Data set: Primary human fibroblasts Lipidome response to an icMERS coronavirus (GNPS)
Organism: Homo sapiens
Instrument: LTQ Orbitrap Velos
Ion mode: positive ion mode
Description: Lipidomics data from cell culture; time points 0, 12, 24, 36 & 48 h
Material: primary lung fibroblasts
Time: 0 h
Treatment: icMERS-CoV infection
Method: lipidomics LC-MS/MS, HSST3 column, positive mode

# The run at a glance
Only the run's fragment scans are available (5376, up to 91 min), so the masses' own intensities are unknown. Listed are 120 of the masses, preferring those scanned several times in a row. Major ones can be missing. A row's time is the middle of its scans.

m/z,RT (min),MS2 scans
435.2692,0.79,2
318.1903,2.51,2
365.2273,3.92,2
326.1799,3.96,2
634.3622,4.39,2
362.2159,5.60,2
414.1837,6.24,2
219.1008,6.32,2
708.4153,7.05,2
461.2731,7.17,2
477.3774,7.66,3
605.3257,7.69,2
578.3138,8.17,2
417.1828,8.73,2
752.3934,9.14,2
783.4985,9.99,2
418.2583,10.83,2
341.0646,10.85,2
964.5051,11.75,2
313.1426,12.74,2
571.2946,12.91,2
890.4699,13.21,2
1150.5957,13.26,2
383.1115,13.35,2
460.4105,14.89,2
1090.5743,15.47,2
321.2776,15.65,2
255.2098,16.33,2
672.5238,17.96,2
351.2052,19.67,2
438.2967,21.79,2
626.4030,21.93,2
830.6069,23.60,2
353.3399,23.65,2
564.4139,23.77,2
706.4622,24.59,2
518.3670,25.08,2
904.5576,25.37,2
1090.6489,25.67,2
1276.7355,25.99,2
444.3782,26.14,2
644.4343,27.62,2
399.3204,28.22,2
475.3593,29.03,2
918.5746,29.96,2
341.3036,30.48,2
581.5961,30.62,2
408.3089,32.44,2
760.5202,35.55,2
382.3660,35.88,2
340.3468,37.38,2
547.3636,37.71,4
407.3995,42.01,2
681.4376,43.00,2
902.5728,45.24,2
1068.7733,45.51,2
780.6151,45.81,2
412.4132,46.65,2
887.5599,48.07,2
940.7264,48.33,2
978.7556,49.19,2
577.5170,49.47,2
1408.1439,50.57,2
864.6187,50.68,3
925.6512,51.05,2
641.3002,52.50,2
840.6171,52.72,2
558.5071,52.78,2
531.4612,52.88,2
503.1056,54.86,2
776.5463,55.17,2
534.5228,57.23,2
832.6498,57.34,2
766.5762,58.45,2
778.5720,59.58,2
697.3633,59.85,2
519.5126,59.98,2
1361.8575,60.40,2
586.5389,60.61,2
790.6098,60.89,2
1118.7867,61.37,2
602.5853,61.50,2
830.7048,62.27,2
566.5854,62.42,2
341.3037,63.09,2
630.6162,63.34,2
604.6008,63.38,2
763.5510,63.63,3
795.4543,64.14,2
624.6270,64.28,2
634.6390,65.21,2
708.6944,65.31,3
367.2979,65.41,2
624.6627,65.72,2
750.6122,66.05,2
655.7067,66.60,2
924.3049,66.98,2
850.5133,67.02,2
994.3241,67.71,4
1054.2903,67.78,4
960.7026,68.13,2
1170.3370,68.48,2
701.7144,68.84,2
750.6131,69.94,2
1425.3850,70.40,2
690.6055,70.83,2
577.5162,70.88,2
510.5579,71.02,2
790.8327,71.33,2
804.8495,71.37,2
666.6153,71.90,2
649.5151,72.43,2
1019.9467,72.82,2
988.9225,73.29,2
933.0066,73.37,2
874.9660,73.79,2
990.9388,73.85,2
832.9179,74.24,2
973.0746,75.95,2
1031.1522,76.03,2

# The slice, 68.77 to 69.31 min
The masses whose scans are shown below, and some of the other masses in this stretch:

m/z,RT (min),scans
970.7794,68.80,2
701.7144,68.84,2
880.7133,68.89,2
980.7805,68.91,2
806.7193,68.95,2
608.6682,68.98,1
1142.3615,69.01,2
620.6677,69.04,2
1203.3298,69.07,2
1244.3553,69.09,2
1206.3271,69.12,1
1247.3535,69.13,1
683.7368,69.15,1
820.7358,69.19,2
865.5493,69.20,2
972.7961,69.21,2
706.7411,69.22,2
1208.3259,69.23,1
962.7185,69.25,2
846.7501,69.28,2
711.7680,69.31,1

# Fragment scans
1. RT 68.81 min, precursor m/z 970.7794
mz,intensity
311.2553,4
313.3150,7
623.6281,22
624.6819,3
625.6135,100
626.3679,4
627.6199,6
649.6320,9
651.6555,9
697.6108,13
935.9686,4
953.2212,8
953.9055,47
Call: Ion formula probably C63H104NO6+. Estimated probability 0.58.
Fragment ions:
  697.6108 C46H81O4+

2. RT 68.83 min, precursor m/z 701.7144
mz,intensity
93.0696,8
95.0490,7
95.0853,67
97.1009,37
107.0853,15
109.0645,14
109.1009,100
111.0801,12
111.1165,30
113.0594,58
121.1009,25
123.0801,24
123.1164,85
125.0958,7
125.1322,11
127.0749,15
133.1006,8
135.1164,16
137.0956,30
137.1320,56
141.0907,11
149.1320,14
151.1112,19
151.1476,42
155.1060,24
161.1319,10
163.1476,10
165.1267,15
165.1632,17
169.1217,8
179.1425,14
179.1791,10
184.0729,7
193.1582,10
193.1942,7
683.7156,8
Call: Formula only (level 4): ion C48H93O2+; adduct uncertain.
Fragment ions:
  93.0696 C7H9+
  95.0490 C6H7O+
  95.0853 C7H11+
  97.1009 C7H13+
  107.0853 C8H11+
  109.0645 C7H9O+
  109.1009 C8H13+
  111.0801 C7H11O+
  111.1165 C8H15+
  113.0594 C6H9O2+
  121.1009 C9H13+
  123.0801 C8H11O+
  123.1164 C9H15+
  125.0958 C8H13O+
  125.1322 C9H17+
  127.0749 C7H11O2+
  133.1006 C10H13+
  135.1164 C10H15+
  137.0956 C9H13O+
  137.1320 C10H17+
  141.0907 C8H13O2+
  149.1320 C11H17+
  151.1112 C10H15O+
  151.1476 C11H19+
  155.1060 C9H15O2+
  161.1319 C12H17+
  163.1476 C12H19+
  165.1267 C11H17O+
  165.1632 C12H21+
  169.1217 C10H17O2+
  179.1425 C12H19O+
  179.1791 C13H23+
  193.1582 C13H21O+
  193.1942 C14H25+

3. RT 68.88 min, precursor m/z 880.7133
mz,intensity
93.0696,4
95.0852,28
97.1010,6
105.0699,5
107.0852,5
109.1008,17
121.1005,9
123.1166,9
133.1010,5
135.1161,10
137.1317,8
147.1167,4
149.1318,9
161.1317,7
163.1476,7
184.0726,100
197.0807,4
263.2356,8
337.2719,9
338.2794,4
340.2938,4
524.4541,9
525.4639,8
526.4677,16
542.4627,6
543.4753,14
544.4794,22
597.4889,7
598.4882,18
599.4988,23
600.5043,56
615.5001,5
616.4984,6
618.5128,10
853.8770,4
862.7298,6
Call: [M+H]+ of PC O-44:4, C52H98NO7P (rule-based lipid annotation). Only the total of carbons and double bonds is known.
Fragment ions:
  93.0696 C7H9+
  95.0852 C7H11+
  97.1010 C7H13+
  105.0699 C8H9+
  107.0852 C8H11+
  109.1008 C8H13+
  121.1005 C9H13+
  123.1166 C9H15+
  133.1010 C10H13+
  135.1161 C10H15+
  137.1317 C10H17+
  147.1167 C11H15+
  149.1318 C11H17+
  161.1317 C12H17+
  163.1476 C12H19+
  184.0726 C5H15NO4P+
  197.0807 C10H13O4+
  263.2356 C18H31O+
  337.2719 C21H37O3+
  525.4639 C36H61O2+
  543.4753 C36H63O3+

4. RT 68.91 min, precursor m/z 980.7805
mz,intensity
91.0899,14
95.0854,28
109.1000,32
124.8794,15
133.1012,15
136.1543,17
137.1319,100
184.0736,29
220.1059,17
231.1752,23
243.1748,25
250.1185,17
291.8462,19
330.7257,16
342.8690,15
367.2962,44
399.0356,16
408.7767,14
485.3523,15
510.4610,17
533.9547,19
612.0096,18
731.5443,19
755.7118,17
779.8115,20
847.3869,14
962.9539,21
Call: By mass alone: 137.1319 C10H17+, 133.1012 C10H13+, 95.0854 C7H11+.

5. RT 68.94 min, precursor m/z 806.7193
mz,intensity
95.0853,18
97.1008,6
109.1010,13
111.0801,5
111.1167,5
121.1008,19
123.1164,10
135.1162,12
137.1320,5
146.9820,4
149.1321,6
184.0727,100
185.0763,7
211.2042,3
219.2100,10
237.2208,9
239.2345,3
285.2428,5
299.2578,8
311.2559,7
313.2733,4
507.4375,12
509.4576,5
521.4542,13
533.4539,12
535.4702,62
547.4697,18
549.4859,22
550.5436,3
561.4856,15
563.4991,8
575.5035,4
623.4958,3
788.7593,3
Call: Lipid: TG 47:2 (C50H92O6, [M+NH4]+).
Fragment ions:
  95.0853 C7H11+
  97.1008 C7H13+
  109.1010 C8H13+
  111.0801 C7H11O+
  111.1167 C8H15+
  121.1008 C9H13+
  123.1164 C9H15+
  135.1162 C10H15+
  137.1320 C10H17+
  149.1321 C11H17+
  219.2100 C16H27+
  237.2208 C16H29O+
  285.2428 C17H33O3+
  299.2578 C18H35O3+
  311.2559 C19H35O3+
  313.2733 C19H37O3+
  507.4375 C32H59O4+
  521.4542 C33H61O4+
  533.4539 C34H61O4+
  535.4702 C34H63O4+
  547.4697 C35H63O4+
  549.4859 C35H65O4+
  561.4856 C36H65O4+
  575.5035 C37H67O4+

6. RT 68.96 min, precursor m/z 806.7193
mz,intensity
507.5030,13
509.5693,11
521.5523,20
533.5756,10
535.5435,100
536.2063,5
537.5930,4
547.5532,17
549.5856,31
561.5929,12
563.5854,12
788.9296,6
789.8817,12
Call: Ion formula probably C50H96NO6+. Estimated probability 0.60.
Fragment ions:
  535.5435 C36H71O2+
  561.5929 C39H77O+

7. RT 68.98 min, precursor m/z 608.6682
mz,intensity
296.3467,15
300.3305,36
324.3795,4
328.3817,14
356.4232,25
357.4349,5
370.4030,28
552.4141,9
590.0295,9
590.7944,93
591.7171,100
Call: Ion formula probably C41H86NO+.

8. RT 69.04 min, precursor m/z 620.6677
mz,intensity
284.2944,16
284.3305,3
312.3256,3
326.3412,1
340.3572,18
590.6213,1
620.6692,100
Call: Ion formula probably C42H86NO+. Estimated probability 0.67.
Fragment ions:
  284.2944 C18H38NO+
  284.3305 C19H42N+
  312.3256 C20H42NO+
  340.3572 C22H46NO+
  620.6692 C42H86NO+ (precursor)

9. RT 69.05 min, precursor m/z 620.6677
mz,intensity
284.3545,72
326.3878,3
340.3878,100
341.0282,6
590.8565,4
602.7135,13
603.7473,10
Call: Ion formula C42H86NO+; adduct and structure open. This scan alone may not settle the call.

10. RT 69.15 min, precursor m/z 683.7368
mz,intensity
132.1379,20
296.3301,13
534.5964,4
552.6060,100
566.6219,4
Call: Reads as inorganic or metal-containing ion. Estimated probability 0.80.

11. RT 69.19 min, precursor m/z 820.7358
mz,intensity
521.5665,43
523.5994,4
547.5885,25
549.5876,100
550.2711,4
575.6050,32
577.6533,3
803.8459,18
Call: Ion formula C51H98NO6+; adduct and structure open. This scan alone may not settle the call.

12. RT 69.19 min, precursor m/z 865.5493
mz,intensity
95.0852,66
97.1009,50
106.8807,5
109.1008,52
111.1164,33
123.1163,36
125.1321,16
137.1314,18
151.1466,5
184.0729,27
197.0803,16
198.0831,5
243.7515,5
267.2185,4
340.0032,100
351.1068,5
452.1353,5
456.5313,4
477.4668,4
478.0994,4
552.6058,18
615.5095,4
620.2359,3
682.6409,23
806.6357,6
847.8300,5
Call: By mass alone: 137.1314 C10H17+, 125.1321 C9H17+, 123.1163 C9H15+, 111.1164 C8H15+, 109.1008 C8H13+, 97.1009 C7H13+, 95.0852 C7H11+.

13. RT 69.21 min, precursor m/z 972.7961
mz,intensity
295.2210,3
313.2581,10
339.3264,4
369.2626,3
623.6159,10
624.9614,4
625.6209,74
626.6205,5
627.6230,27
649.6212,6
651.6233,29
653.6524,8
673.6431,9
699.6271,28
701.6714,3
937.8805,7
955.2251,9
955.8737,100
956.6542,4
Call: Ion formula probably C63H106NO6+.

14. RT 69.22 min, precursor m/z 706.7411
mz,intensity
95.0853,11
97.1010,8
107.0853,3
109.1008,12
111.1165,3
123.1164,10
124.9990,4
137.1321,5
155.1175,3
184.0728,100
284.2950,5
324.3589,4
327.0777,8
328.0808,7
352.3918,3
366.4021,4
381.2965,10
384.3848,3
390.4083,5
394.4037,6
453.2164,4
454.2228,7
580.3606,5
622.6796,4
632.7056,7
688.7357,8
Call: By mass alone: 123.1164 C9H15+, 109.1008 C8H13+, 97.1010 C7H13+, 95.0853 C7H11+.

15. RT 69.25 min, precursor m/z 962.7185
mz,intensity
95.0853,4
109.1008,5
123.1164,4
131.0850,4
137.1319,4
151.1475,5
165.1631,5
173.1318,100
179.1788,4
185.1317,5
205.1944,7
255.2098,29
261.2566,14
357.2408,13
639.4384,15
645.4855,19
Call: C63H96NO6+; most likely C63H92O6 as [M+NH4]+. No structure assigned. Estimated probability 0.96. Likely class: Prenol lipids.
Candidates for C63H92O6 [M+NH4]+, with the chance of each:
  CC(C)c1ccc2c(c1)CCC1C(C)(C(=O)OCC(COC(=O)C3(C)CCCC4(C)C5CCC(C(C)C)CC5CCC34)OC(=O)C3(C)CCCC4(C)c5ccc(C(C)C)cc5CCC34)CCCC21C (in silico) (0.18)
  not listed (0.82)
Fragment ions:
  95.0853 C7H11+
  109.1008 C8H13+
  137.1319 C10H17+
  151.1475 C11H19+
  165.1631 C12H21+
  173.1318 C13H17+
  185.1317 C14H17+
  205.1944 C15H25+
  255.2098 C19H27+
  261.2566 C19H33+
  357.2408 C23H33O3+
  639.4384 C43H59O4+
  645.4855 C43H65O4+

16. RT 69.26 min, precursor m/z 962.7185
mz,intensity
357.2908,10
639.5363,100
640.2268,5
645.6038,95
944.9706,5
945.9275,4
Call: Ion formula C63H96NO6+; adduct and structure open. This scan alone may not settle the call. Estimated probability 0.95.
Fragment ions:
  639.5363 C45H69NO+•

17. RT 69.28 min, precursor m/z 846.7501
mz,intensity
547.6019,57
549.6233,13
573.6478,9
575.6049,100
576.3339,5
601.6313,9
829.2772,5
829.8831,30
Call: Ion formula C53H100NO6+; adduct and structure open. This scan alone may not settle the call.

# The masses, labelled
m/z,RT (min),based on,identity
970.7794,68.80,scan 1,tentatively C63H104NO6+
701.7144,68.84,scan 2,C48H93O2+
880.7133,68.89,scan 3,"PC O-44:4, C52H98NO7P [M+H]+"
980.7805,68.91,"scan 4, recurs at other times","unassigned (perhaps background, or a peak's tail)"
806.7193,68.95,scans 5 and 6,"TG 47:2, C50H92O6 [M+NH4]+"
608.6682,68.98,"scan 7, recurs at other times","tentatively C41H86NO+ (perhaps background, or a peak's tail)"
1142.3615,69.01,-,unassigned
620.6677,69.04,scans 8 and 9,tentatively C42H86NO+
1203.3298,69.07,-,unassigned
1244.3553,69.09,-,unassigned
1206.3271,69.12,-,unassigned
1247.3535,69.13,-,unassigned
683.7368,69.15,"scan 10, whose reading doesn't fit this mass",unassigned
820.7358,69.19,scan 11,probably C51H98NO6+
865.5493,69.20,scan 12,unassigned
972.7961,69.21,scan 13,tentatively C63H106NO6+
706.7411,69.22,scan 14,unassigned
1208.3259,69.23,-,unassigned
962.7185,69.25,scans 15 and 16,probably C63H92O6 [M+NH4]+
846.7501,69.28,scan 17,probably C53H100NO6+
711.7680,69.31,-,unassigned